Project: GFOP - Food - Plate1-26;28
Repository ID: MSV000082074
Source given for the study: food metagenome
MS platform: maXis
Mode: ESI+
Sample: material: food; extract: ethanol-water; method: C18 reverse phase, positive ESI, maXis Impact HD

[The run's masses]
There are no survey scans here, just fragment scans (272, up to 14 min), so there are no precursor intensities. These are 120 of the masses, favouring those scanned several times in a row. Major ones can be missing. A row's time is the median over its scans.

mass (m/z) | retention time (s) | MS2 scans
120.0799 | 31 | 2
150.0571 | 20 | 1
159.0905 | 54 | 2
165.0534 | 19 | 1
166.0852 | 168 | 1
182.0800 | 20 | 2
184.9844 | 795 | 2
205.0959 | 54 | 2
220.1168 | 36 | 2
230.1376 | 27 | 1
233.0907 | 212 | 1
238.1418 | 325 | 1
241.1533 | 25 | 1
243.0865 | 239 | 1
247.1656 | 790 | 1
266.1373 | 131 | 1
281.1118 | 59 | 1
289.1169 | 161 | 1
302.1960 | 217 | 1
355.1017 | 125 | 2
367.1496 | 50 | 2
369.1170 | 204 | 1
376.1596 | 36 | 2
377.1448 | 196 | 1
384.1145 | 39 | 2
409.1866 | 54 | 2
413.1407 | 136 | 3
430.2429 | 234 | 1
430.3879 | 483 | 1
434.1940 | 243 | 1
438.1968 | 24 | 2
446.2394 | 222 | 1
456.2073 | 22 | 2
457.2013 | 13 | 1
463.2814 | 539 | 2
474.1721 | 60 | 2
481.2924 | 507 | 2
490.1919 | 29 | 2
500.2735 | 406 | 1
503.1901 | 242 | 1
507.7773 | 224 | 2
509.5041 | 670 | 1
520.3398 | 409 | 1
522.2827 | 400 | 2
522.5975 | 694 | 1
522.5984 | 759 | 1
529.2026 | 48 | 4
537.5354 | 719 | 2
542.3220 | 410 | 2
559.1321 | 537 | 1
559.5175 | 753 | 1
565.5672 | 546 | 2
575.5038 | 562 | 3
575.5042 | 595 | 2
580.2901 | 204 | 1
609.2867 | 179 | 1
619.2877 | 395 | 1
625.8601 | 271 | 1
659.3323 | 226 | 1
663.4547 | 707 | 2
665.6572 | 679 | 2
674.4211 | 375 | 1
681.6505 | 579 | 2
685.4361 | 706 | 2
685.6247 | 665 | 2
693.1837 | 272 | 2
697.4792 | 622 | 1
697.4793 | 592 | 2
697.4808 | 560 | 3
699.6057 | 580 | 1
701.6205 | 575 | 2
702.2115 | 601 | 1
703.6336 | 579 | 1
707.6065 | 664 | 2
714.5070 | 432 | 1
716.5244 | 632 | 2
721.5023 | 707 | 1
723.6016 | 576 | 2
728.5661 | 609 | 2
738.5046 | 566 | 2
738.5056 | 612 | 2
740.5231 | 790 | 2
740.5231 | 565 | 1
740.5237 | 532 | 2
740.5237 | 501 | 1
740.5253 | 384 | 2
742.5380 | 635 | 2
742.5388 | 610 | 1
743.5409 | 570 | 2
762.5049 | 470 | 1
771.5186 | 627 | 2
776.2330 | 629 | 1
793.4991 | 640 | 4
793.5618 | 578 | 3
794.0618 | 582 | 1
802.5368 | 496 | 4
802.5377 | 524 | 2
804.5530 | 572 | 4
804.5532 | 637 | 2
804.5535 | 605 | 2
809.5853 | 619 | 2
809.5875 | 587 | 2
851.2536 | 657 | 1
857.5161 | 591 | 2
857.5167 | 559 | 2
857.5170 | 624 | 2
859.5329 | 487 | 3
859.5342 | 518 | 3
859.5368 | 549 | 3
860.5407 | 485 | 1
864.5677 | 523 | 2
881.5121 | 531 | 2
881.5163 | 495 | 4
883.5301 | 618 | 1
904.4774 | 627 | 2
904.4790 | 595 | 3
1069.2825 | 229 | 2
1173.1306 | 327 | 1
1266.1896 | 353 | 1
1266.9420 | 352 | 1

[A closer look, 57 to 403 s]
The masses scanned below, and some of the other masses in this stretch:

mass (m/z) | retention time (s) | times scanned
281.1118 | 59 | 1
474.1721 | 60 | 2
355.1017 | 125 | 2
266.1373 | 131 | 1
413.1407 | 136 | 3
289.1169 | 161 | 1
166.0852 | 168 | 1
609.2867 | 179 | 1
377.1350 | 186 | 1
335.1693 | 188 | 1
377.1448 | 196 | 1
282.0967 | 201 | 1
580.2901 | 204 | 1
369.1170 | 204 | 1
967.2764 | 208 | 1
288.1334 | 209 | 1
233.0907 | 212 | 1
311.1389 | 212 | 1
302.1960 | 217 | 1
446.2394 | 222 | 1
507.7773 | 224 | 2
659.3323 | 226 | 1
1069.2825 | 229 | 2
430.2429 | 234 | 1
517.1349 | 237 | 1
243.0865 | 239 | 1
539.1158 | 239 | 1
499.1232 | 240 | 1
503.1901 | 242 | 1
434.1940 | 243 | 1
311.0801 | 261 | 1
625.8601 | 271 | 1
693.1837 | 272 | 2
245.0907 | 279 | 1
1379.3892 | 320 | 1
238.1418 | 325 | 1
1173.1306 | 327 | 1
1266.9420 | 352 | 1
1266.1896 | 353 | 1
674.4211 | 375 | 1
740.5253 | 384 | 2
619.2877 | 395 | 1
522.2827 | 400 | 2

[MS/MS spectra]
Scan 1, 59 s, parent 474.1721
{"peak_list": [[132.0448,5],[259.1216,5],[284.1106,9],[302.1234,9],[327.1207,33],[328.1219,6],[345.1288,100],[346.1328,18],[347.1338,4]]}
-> [M+H]+ of C20H23N7O7, probably Folinic acid, Nc1nc(=O)c2c([nH]1)NCC(CNc1ccc(C(=O)NC(CCC(=O)O)C(=O)O)cc1)N2C=O. Estimated probability 0.75.
Candidates for C20H23N7O7 [M+H]+, with the chance of each: Folinic acid, Nc1nc(=O)c2c([nH]1)NCC(CNc1ccc(C(=O)NC(CCC(=O)O)C(=O)O)cc1)N2C=O (0.75); CN1C(=O)c2nc(N)nc(=O)n2CC1CNc1ccc(C(=O)NC(CCC(=O)O)C(=O)O)cc1 (0.05); 10-Formyltetrahydrofolate, Nc1nc2c(c(=O)[nH]1)NC(CN(C=O)c1ccc(C(=O)NC(CCC(=O)O)C(=O)O)cc1)CN2 (0.03); other (0.17)
Peaks: 345.1288 C15H17N6O4+; 132.0448 C8H6NO+

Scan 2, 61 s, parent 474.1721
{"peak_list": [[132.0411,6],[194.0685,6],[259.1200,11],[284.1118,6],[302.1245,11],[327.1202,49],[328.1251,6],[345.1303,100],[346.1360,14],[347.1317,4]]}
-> [M+H]+ of C20H23N7O7, probably Folinic acid, Nc1nc(=O)c2c([nH]1)NCC(CNc1ccc(C(=O)NC(CCC(=O)O)C(=O)O)cc1)N2C=O. Estimated probability 0.75. Class: Carboxylic acids and derivatives.
Candidates for C20H23N7O7 [M+H]+, with the chance of each: Folinic acid, Nc1nc(=O)c2c([nH]1)NCC(CNc1ccc(C(=O)NC(CCC(=O)O)C(=O)O)cc1)N2C=O (0.75); CN1C(=O)c2nc(N)nc(=O)n2CC1CNc1ccc(C(=O)NC(CCC(=O)O)C(=O)O)cc1 (0.05); 10-Formyltetrahydrofolate, Nc1nc2c(c(=O)[nH]1)NC(CN(C=O)c1ccc(C(=O)NC(CCC(=O)O)C(=O)O)cc1)CN2 (0.03); other (0.17)
Peaks: 194.0685 C12H8N3+

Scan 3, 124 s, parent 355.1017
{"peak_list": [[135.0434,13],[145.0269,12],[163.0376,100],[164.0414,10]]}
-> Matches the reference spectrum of Chlorogenic Acid. Formula C16H18O9, ion [M+H]+, structure c1c(C=CC(=O)OC2CC(O)(C(=O)O)CC(O)C2O)ccc(O)c1O. Alternative with the same formula: Cryptochlorogenic acid (O=C(C=Cc1ccc(O)c(O)c1)OC1C(O)CC(O)(C(=O)O)CC1O).
Peaks: 163.0376 C9H7O3+; 145.0269 C9H5O2+; 135.0434 C8H7O2+

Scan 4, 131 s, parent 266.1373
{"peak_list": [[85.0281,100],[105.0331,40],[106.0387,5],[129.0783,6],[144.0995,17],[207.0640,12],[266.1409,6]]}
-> Composition C14H20NO4+; not identified further. Estimated probability 1.00. Class: Benzene and substituted derivatives.
Peaks: 207.0640 C11H11O4+ (C3H9N lost); 144.0995 C7H14NO2+; 105.0331 C7H5O+; 85.0281 C4H5O2+

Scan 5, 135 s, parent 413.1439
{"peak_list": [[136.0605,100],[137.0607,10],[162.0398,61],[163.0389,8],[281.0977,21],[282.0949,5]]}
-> Reads as metal adduct ion. Estimated probability 0.58.

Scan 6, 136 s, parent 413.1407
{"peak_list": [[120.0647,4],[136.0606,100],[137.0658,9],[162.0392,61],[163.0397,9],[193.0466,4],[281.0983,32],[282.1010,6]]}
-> Level 2: N6-Threonylcarbamoyladenosine | C15H20N6O8 | [M+H]+ | CC(O)C(NC(=O)Nc1ncnc2c1ncn2C1OC(CO)C(O)C1O)C(=O)O.
Peaks: 281.0983 C10H13N6O4+; 120.0647 C4H10NO3+

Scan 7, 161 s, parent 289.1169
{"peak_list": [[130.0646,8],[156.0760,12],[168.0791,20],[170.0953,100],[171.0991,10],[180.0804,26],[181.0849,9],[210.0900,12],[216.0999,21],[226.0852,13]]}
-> Ion C15H17N2O4+, likely [M+H]+ of C15H16N2O4; structure open. Estimated probability 0.99.
Candidates for C15H16N2O4 [M+H]+, with the chance of each: O=C(O)CCC1NC(C(=O)O)Cc2c1[nH]c1ccccc21 (0.49); O=C(O)CCC1(C(=O)O)NCCc2c1[nH]c1ccccc21 (0.09); other (0.42)
Peaks: 226.0852 C14H12NO2+ (CH5NO2 lost); 216.0999 C13H14NO2+ (C2H3NO2 lost); 210.0900 C14H12NO+ (CH5NO3 lost); 180.0804 C13H10N+; 170.0953 C12H12N+; 168.0791 C12H10N+; 130.0646 C9H8N+

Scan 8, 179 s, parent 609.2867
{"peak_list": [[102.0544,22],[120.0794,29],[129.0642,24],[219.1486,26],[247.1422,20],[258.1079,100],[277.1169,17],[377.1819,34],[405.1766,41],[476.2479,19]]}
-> Ion C27H41N6O10+, likely [M+H]+ of C27H40N6O10; structure open. Estimated probability 0.91. Class: Polypeptides.
Candidates for C27H40N6O10 [M+H]+, with the chance of each: CC(N)C(=O)NCC(=O)NC(CCC(=O)O)C(=O)NC(Cc1ccccc1)C(=O)NC(C(=O)NC(CO)C(=O)O)C(C)C (in silico) (0.11); other (0.89)
Peaks: 247.1422 C14H19N2O2+; 219.1486 C13H19N2O+; 129.0642 C5H9N2O2+; 120.0794 C8H10N+; 102.0544 C4H8NO2+

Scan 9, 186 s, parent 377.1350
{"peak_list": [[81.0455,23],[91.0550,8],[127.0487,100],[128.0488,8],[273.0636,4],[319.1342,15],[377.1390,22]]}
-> Ion formula probably C16H22N2NaO7+. This ion alone may not settle the call. Estimated probability 0.52.
Peaks: 128.0488 C9H6N+; 91.0550 C7H7+; 81.0455 C4H5N2+

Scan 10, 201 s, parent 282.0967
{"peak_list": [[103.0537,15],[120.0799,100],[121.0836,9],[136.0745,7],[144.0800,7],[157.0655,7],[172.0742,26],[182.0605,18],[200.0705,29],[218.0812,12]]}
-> Ion C13H16NO6+, likely [M+H]+ of C13H15NO6; structure open. Estimated probability 0.99.
Candidates for C13H15NO6 [M+H]+, with the chance of each: O=C(O)CC(O)C(=O)NC(Cc1ccccc1)C(=O)O (in silico) (0.13); O=C(CC(O)C(=O)O)NC(Cc1ccccc1)C(=O)O (in silico) (0.07); other (0.80)
Peaks: 218.0812 C12H12NO3+ (CH2O2 + H2O lost); 200.0705 C12H10NO2+; 182.0605 C12H8NO+; 172.0742 C11H10NO+; 157.0655 C11H9O+; 144.0800 C10H10N+; 136.0745 C8H10NO+; 120.0799 C8H10N+; 103.0537 C8H7+

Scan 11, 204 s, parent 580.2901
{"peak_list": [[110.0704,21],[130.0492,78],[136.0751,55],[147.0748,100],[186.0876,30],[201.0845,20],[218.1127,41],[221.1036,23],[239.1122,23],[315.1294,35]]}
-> Ion formula probably C25H43N5NaO9+. This ion alone may not settle the call. Estimated probability 0.50.
Peaks: 147.0748 C5H11N2O3+; 136.0751 C8H10NO+; 130.0492 C5H8NO3+; 110.0704 C5H8N3+

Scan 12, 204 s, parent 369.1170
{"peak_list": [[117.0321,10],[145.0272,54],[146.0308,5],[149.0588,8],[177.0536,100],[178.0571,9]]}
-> Tentatively 3-O-Feruloylquinic acid, COc1cc(C=CC(=O)OC2CC(O)(C(=O)O)CC(O)C2O)ccc1O (C17H20O9, [M+H]+). Estimated probability 0.54. Class: Organooxygen compounds.
Candidates for C17H20O9 [M+H]+, with the chance of each: 3-O-Feruloylquinic acid, COc1cc(C=CC(=O)OC2CC(O)(C(=O)O)CC(O)C2O)ccc1O (0.54); COc1ccc(C=CC(=O)OC2CC(O)(C(=O)O)CC(O)C2O)cc1O (0.08); 4-Feruloylquinic acid, COc1cc(C=CC(=O)OC2C(O)CC(O)(C(=O)O)CC2O)ccc1O (0.04); other (0.34)
Peaks: 177.0536 C10H9O3+; 149.0588 C9H9O2+; 145.0272 C9H5O2+; 117.0321 C8H5O+

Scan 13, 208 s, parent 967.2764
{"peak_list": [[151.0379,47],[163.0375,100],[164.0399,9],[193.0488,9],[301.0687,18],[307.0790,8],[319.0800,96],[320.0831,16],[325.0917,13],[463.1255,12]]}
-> Ion formula probably C43H51O25+. Estimated probability 0.89.
Peaks: 325.0917 C15H17O8+; 319.0800 C16H15O7+; 307.0790 C15H15O7+; 301.0687 C16H13O6+; 193.0488 C10H9O4+; 163.0375 C9H7O3+; 151.0379 C8H7O3+

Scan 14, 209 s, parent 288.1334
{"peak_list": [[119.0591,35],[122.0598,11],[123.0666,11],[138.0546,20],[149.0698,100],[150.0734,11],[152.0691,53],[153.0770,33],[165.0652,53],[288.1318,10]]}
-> Ion formula probably C15H18N3O3+. This ion alone may not settle the call. Estimated probability 0.59.
Peaks: 288.1318 C15H18N3O3+ (precursor); 165.0652 C8H9N2O2+; 152.0691 C8H10NO2+; 149.0698 C8H9N2O+; 138.0546 C7H8NO2+; 122.0598 C7H8NO+; 119.0591 C7H7N2+

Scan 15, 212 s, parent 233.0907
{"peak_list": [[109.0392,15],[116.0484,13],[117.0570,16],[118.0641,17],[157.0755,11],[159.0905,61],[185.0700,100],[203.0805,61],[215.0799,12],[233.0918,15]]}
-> Ion formula probably C12H13N2O3+. Estimated probability 0.76.
Peaks: 233.0918 C12H13N2O3+ (precursor); 215.0799 C12H11N2O2+ (H2O lost); 203.0805 C11H11N2O2+ (CH2O lost); 185.0700 C11H9N2O+ (CH4O2 lost); 159.0905 C10H11N2+ (C2H2O3 lost); 157.0755 C10H9N2+ (C2H4O3 lost); 118.0641 C8H8N+; 116.0484 C8H6N+; 109.0392 C5H5N2O+

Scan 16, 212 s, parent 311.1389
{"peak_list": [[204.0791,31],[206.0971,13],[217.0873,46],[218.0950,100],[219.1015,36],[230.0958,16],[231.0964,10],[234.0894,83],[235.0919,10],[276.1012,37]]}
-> Ion C18H19N2O3+, likely [M+H]+ of C18H18N2O3; structure open. Estimated probability 0.80.
Peaks: 276.1012 C18H14NO2+ (H2O + NH3 lost); 234.0894 C16H12NO+ (C2H7NO2 lost); 230.0958 C17H12N+; 219.1015 C13H15O3+ (C5H4N2 lost); 218.0950 C16H12N+ (C2H7NO3 lost); 206.0971 C15H12N+; 204.0791 C15H10N+

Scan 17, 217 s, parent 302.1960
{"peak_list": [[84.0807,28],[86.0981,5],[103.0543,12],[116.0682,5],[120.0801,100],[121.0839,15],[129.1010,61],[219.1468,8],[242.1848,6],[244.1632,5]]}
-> Ion C15H28NO5+, likely [M+H]+ of C15H27NO5; structure open. A better scan would help confirm this. Estimated probability 0.80.
Peaks: 120.0801 C8H10N+; 116.0682 C5H10NO2+; 103.0543 C8H7+; 84.0807 C5H10N+

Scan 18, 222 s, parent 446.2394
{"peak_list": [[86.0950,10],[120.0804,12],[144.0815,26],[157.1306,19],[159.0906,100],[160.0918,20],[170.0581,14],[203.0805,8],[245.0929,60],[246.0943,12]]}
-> Ion C22H32N5O5+, likely [M+H]+ of C22H31N5O5; structure open. Estimated probability 0.99.
Candidates for C22H31N5O5 [M+H]+, with the chance of each: CC(C)CC(NC(=O)C(C)N)C(=O)NC(Cc1c[nH]c2ccccc12)C(=O)NCC(=O)O (in silico) (0.07); CCC(C)C(NC(=O)C(C)N)C(=O)NC(Cc1c[nH]c2ccccc12)C(=O)NCC(=O)O (in silico) (0.03); other (0.90)
Peaks: 203.0805 C11H11N2O2+; 170.0581 C11H8NO+; 159.0906 C10H11N2+; 144.0815 C10H10N+; 120.0804 C8H10N+; 86.0950 C5H12N+

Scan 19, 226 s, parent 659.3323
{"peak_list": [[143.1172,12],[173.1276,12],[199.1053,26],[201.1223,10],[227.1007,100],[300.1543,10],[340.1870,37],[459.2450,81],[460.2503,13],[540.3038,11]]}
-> Ion formula probably C32H47N6O9+. A better scan would help confirm this. Estimated probability 0.68.
Candidates for C32H46N6O9 [M+H]+, with the chance of each: CC(NC(=O)C(N)C(C)C)C(=O)N1CCCC1C(=O)NC(Cc1ccccc1)C(=O)N1CCCC1C(=O)NC(CCC(=O)O)C(=O)O (0.49); other (0.51)
Peaks: 201.1223 C9H17N2O3+; 199.1053 C9H15N2O3+; 173.1276 C8H17N2O2+; 143.1172 C7H15N2O+

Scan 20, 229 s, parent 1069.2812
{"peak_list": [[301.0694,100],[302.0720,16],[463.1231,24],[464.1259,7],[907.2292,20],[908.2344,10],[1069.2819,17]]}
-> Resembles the [M]+ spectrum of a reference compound (COc1cc(-c2[o+]c3cccc(OC4OC(CO)C(O)C(O)C4O)c3cc2OC2OC(COC3OC(C)C(OC(=O)C=Cc4ccc(O)cc4)C(O)C3O)C(O)C(O)C2O)cc(O)c1O, m/z 917.2710); the precursor differs by +C7H4O4. (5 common, 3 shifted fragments) That gives C50H53O26+.
Peaks: 1069.2819 C50H53O26+ (precursor); 301.0694 C16H13O6+

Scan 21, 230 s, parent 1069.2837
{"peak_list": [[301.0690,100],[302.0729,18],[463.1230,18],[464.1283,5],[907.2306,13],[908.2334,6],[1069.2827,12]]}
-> Level 3: related to the [M]+ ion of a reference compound, COc1cc(-c2[o+]c3cccc(OC4OC(CO)C(O)C(O)C4O)c3cc2OC2OC(COC3OC(C)C(OC(=O)C=Cc4ccc(O)cc4)C(O)C3O)C(O)C(O)C2O)cc(O)c1O, with +C7H4O4 (+152.0110 Da). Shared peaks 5, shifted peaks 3. That gives C50H53O26+.
Peaks: 1069.2827 C50H53O26+ (precursor); 301.0690 C16H13O6+

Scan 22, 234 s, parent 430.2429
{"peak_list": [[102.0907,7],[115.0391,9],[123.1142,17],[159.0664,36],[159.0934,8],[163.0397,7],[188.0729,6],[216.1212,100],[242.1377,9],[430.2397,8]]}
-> [M+H]+ of C21H35NO8, probably COC(=O)CCC(=O)OCCN1C(C)(C)CC(OC(=O)CCC(=O)OC)CC1(C)C. Estimated probability 0.77.
Candidates for C21H35NO8 [M+H]+, with the chance of each: COC(=O)CCC(=O)OCCN1C(C)(C)CC(OC(=O)CCC(=O)OC)CC1(C)C (0.77); other (0.23)
Peaks: 430.2397 C21H36NO8+ (precursor); 242.1377 C12H20NO4+; 216.1212 C10H18NO4+; 163.0397 C9H7O3+; 123.1142 C9H15+; 115.0391 C5H7O3+; 102.0907 C5H12NO+

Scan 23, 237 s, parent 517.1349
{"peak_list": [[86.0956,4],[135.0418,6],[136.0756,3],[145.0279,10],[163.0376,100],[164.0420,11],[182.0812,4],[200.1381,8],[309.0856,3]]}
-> Isochlorogenic acid A, O=C(C=Cc1ccc(O)c(O)c1)OC1CC(O)(C(=O)O)CC(OC(=O)C=Cc2ccc(O)c(O)c2)C1O or a close isomer (C25H24O12, [M+H]+). Estimated probability 0.91. Class: Organooxygen compounds.
Candidates for C25H24O12 [M+H]+, with the chance of each: Isochlorogenic acid A, O=C(C=Cc1ccc(O)c(O)c1)OC1CC(O)(C(=O)O)CC(OC(=O)C=Cc2ccc(O)c(O)c2)C1O (0.41); 3,4-di-O-caffeoylquinic acid, O=C(C=Cc1ccc(O)c(O)c1)OC1CC(O)(C(=O)O)CC(O)C1OC(=O)C=Cc1ccc(O)c(O)c1 (0.17); Cynarin, O=C(C=Cc1ccc(O)c(O)c1)OC1CC(OC(=O)C=Cc2ccc(O)c(O)c2)(C(=O)O)CC(O)C1O (0.13); 1,4-Dicaffeoylquinic acid, O=C(C=Cc1ccc(O)c(O)c1)OC1C(O)CC(OC(=O)C=Cc2ccc(O)c(O)c2)(C(=O)O)CC1O (0.06); other (0.23)
Peaks: 163.0376 C9H7O3+; 145.0279 C9H5O2+; 135.0418 C8H7O2+

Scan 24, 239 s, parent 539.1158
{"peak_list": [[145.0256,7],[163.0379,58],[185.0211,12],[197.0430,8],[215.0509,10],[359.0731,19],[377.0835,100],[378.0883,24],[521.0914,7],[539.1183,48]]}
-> Comes out with scan 23, and together they fit one molecule, C25H24O12, as [M+H]+ there and [M+Na]+ here. Isochlorogenic acid A, O=C(C=Cc1ccc(O)c(O)c1)OC1CC(O)(C(=O)O)CC(OC(=O)C=Cc2ccc(O)c(O)c2)C1O or a close isomer (C25H24O12, [M+Na]+). Estimated probability 0.91. Class: Organooxygen compounds.
Candidates for C25H24O12 [M+Na]+, with the chance of each: Isochlorogenic acid A, O=C(C=Cc1ccc(O)c(O)c1)OC1CC(O)(C(=O)O)CC(OC(=O)C=Cc2ccc(O)c(O)c2)C1O (0.36); 3,4-di-O-caffeoylquinic acid, O=C(C=Cc1ccc(O)c(O)c1)OC1CC(O)(C(=O)O)CC(O)C1OC(=O)C=Cc1ccc(O)c(O)c1 (0.10); Cynarin, O=C(C=Cc1ccc(O)c(O)c1)OC1CC(OC(=O)C=Cc2ccc(O)c(O)c2)(C(=O)O)CC(O)C1O (0.08); 1,4-Dicaffeoylquinic acid, O=C(C=Cc1ccc(O)c(O)c1)OC1C(O)CC(OC(=O)C=Cc2ccc(O)c(O)c2)(C(=O)O)CC1O (0.04); other (0.42)
Peaks: 539.1183 C25H24NaO12+ (precursor); 215.0509 C7H12NaO6+; 163.0379 C9H7O3+; 145.0256 C7H6NaO2+

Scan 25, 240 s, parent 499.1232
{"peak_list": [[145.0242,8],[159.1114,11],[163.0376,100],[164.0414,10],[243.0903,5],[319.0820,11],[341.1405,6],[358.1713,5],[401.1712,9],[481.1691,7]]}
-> Composition C25H23O11+; not identified further. A better scan would help confirm this. Estimated probability 0.95.
Candidates, with the chance of each: 1,4-Dicaffeoylquinic acid, O=C(C=Cc1ccc(O)c(O)c1)OC1C(O)CC(OC(=O)C=Cc2ccc(O)c(O)c2)(C(=O)O)CC1O as [M+H-H2O]+ (0.10); Isochlorogenic acid A, O=C(C=Cc1ccc(O)c(O)c1)OC1CC(O)(C(=O)O)CC(OC(=O)C=Cc2ccc(O)c(O)c2)C1O as [M+H-H2O]+ (0.08); Cynarin, O=C(C=Cc1ccc(O)c(O)c1)OC1CC(OC(=O)C=Cc2ccc(O)c(O)c2)(C(=O)O)CC(O)C1O as [M+H-H2O]+ (0.06); 3,4-di-O-caffeoylquinic acid, O=C(C=Cc1ccc(O)c(O)c1)OC1CC(O)(C(=O)O)CC(O)C1OC(=O)C=Cc1ccc(O)c(O)c1 as [M+H-H2O]+ (0.06); 3,4-Dicaffeoyl-1,5-quinolactone, O=C(C=Cc1ccc(O)c(O)c1)OC1CC2(O)CC(OC2=O)C1OC(=O)C=Cc1ccc(O)c(O)c1 as [M+H]+ (0.05); other (0.65)
Peaks: 319.0820 C16H15O7+; 163.0376 C9H7O3+

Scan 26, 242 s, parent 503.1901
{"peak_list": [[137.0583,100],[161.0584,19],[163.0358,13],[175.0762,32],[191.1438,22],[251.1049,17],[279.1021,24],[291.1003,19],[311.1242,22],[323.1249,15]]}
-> Composition C26H31O10+; not identified further. Estimated probability 1.00.
Peaks: 323.1249 C20H19O4+; 311.1242 C19H19O4+; 291.1003 C19H15O3+; 279.1021 C18H15O3+; 251.1049 C17H15O2+; 191.1438 C13H19O+; 175.0762 C11H11O2+; 161.0584 C10H9O2+; 137.0583 C8H9O2+

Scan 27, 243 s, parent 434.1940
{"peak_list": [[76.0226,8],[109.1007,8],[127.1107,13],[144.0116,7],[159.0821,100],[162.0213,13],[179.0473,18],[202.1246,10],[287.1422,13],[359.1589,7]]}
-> Ion C18H32N3O7S+, likely [M+H]+ of C18H31N3O7S; structure open. Estimated probability 0.97.
Candidates for C18H31N3O7S [M+H]+, with the chance of each: CCCCCC(=O)CCSCC(NC(=O)CCC(N)C(=O)O)C(=O)NCC(=O)O (in silico) (0.21); other (0.79)
Peaks: 359.1589 C16H27N2O5S+ (C2H5NO2 lost); 287.1422 C13H23N2O3S+; 202.1246 C10H20NOS+; 162.0213 C5H8NO3S+; 159.0821 C8H15OS+; 127.1107 C8H15O+; 109.1007 C8H13+; 76.0226 C2H6NS+

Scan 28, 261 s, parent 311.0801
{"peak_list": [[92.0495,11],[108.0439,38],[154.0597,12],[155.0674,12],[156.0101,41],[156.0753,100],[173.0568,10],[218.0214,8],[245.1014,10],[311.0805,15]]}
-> [M+H]+ of C12H14N4O4S, probably Sulfadimethoxine, COc1cc(NS(=O)(=O)c2ccc(N)cc2)nc(OC)n1. Estimated probability 0.79. Class: Benzene and substituted derivatives.
Candidates for C12H14N4O4S [M+H]+, with the chance of each: Sulfadimethoxine, COc1cc(NS(=O)(=O)c2ccc(N)cc2)nc(OC)n1 (0.79); sulphamoprine, COc1cc(OC)nc(NS(=O)(=O)c2ccc(N)cc2)n1 (0.09); Sulfadoxine, COc1ncnc(NS(=O)(=O)c2ccc(N)cc2)c1OC (0.05); other (0.07)
Peaks: 311.0805 C12H15N4O4S+ (precursor); 245.1014 C12H13N4O2+ (H2O2S lost); 218.0214 C6H8N3O4S+ (C6H7N lost); 156.0753 C6H10N3O2+; 156.0101 C6H6NO2S+; 154.0597 C6H8N3O2+; 108.0439 C6H6NO+; 92.0495 C6H6N+

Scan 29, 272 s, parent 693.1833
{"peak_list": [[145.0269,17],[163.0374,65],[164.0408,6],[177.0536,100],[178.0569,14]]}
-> [M+H]+ of C35H32O15; a weak lead is COc1cc(C=CC(=O)OC2C(OC(=O)C=Cc3ccc(O)c(O)c3)CC(O)(C(=O)O)CC2OC(=O)C=Cc2ccc(O)c(O)c2)ccc1O or something close to it. Estimated probability 0.53. Class: Organooxygen compounds.
Candidates for C35H32O15 [M+H]+, with the chance of each: COc1cc(C=CC(=O)OC2C(OC(=O)C=Cc3ccc(O)c(O)c3)CC(O)(C(=O)O)CC2OC(=O)C=Cc2ccc(O)c(O)c2)ccc1O (0.36); COc1cc(C=CC(=O)OC2CC(O)(C(=O)O)CC(OC(=O)C=Cc3ccc(O)c(O)c3)C2OC(=O)C=Cc2ccc(O)c(O)c2)ccc1O (in silico) (0.09); other (0.55)
Peaks: 177.0536 C10H9O3+; 163.0374 C9H7O3+; 145.0269 C9H5O2+

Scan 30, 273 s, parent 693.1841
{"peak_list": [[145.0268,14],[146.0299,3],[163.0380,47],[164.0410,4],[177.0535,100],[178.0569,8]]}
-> [M+H]+ of C35H32O15; a weak lead is COc1cc(C=CC(=O)OC2C(OC(=O)C=Cc3ccc(O)c(O)c3)CC(O)(C(=O)O)CC2OC(=O)C=Cc2ccc(O)c(O)c2)ccc1O or something close to it. Estimated probability 0.53. Class: Organooxygen compounds.
Candidates for C35H32O15 [M+H]+, with the chance of each: COc1cc(C=CC(=O)OC2C(OC(=O)C=Cc3ccc(O)c(O)c3)CC(O)(C(=O)O)CC2OC(=O)C=Cc2ccc(O)c(O)c2)ccc1O (0.36); COc1cc(C=CC(=O)OC2CC(O)(C(=O)O)CC(OC(=O)C=Cc3ccc(O)c(O)c3)C2OC(=O)C=Cc2ccc(O)c(O)c2)ccc1O (in silico) (0.09); other (0.55)
Peaks: 177.0535 C10H9O3+; 163.0380 C9H7O3+; 145.0268 C9H5O2+

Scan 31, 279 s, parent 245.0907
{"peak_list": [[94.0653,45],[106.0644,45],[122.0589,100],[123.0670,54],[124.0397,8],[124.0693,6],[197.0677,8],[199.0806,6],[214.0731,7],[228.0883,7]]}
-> Ion C13H13N2O3+, likely [M+H]+ of C13H12N2O3; structure open. Estimated probability 0.74.
Peaks: 197.0677 C12H9N2O+ (CH4O2 lost); 124.0397 C6H6NO2+; 122.0589 C7H8NO+; 106.0644 C7H8N+; 94.0653 C6H8N+

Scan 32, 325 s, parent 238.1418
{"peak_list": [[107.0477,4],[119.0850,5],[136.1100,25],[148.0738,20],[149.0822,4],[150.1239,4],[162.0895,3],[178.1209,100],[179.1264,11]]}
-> Ion C13H20NO3+, likely [M+H]+ of C13H19NO3; structure open. Estimated probability 0.84.
Peaks: 178.1209 C11H16NO+ (C2H4O2 lost); 148.0738 C9H10NO+ (C4H10O2 lost); 136.1100 C9H14N+; 119.0850 C9H11+

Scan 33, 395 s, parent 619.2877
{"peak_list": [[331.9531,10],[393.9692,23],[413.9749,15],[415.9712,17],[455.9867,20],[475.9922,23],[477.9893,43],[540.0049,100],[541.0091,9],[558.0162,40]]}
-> Composition C27H49NaO12P+; not identified further. A better scan would help confirm this. Much of the strong signal is not assigned to this ion.

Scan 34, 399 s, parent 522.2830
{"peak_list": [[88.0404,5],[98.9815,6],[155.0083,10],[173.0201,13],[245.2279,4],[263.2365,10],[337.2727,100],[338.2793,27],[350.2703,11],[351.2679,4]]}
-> Probably LPS 18:2, C24H44NO9P, as [M+H]+. Estimated probability 0.72.
Peaks: 338.2793 C17H41NO3P+; 337.2727 C21H37O3+; 263.2365 C18H31O+; 173.0201 C3H10O6P+; 155.0083 C3H8O5P+; 88.0404 C3H6NO2+

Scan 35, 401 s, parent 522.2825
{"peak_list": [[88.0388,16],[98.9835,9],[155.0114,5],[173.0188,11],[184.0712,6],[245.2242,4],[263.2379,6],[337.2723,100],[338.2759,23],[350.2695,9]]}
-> Probably LPS 18:2, C24H44NO9P, as [M+H]+. Estimated probability 0.72.
Peaks: 350.2695 C21H36NO3+; 337.2723 C21H37O3+; 263.2379 C18H31O+; 245.2242 C18H29+; 184.0712 C5H15NO4P+; 173.0188 C3H10O6P+; 98.9835 H4O4P+; 88.0388 C3H6NO2+

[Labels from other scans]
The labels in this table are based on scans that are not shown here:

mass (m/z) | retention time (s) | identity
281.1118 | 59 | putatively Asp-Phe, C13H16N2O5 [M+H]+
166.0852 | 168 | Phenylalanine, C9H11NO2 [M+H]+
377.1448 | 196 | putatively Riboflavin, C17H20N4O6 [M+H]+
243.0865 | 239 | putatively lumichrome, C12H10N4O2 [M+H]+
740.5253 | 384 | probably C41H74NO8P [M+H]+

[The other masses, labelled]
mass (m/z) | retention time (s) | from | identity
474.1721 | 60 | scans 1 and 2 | likely Folinic acid, C20H23N7O7 [M+H]+
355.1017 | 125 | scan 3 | putatively Chlorogenic Acid or an isomer, C16H18O9 [M+H]+
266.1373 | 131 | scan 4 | C14H20NO4+
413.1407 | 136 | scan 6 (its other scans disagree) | putatively N6-Threonylcarbamoyladenosine, C15H20N6O8 [M+H]+
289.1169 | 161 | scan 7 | probably C15H16N2O4 [M+H]+
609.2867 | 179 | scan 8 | probably C27H40N6O10 [M+H]+
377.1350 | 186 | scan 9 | tentatively C16H22N2NaO7+
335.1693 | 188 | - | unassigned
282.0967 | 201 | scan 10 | probably C13H15NO6 [M+H]+
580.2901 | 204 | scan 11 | tentatively C25H43N5NaO9+
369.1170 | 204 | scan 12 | tentatively 3-O-Feruloylquinic acid, C17H20O9 [M+H]+
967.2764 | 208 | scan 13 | tentatively C43H51O25+
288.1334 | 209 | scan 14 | tentatively C15H18N3O3+
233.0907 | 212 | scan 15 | tentatively C12H13N2O3+
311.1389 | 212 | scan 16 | probably C18H18N2O3 [M+H]+
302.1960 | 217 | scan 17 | probably C15H27NO5 [M+H]+
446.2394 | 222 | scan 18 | probably C22H31N5O5 [M+H]+
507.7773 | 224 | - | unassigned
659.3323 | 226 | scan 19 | tentatively C32H47N6O9+
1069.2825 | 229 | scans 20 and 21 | C50H53O26+
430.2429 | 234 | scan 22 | likely COC(=O)CCC(=O)OCCN1C(C)(C)CC(OC(=O)CCC(=O)OC)CC1(C)C, C21H35NO8 [M+H]+, usually a lab contaminant
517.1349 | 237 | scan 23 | Isochlorogenic acid A or an isomer, C25H24O12 [M+H]+
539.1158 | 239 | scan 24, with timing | probably [M+Na]+ of the molecule that gives 517.1349 (Isochlorogenic acid A or an isomer)
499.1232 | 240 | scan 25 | probably C25H23O11+
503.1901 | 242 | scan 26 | C26H31O10+
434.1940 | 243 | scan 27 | probably C18H31N3O7S [M+H]+
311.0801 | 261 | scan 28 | likely Sulfadimethoxine, C12H14N4O4S [M+H]+, often an added standard
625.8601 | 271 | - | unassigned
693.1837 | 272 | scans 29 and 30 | tentatively COc1cc(C=CC(=O)OC2C(OC(=O)C=Cc3ccc(O)c(O)c3)CC(O)(C(=O)O)CC2OC(=O)C=Cc2ccc(O)c(O)c2)ccc1O or an isomer, C35H32O15 [M+H]+
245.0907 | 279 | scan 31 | probably C13H12N2O3 [M+H]+
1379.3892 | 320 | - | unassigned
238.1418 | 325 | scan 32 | probably C13H19NO3 [M+H]+
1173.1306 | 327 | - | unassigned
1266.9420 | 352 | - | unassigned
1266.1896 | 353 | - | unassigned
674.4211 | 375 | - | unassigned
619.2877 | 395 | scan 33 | probably C27H49NaO12P+ (the spectrum may be mixed)
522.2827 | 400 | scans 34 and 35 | likely LPS 18:2, C24H44NO9P [M+H]+

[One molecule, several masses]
- At 237 s, 2 masses probably come from one molecule, Isochlorogenic acid A or an isomer (C25H24O12): 517.1349 [M+H]+ and 539.1158 [M+Na]+.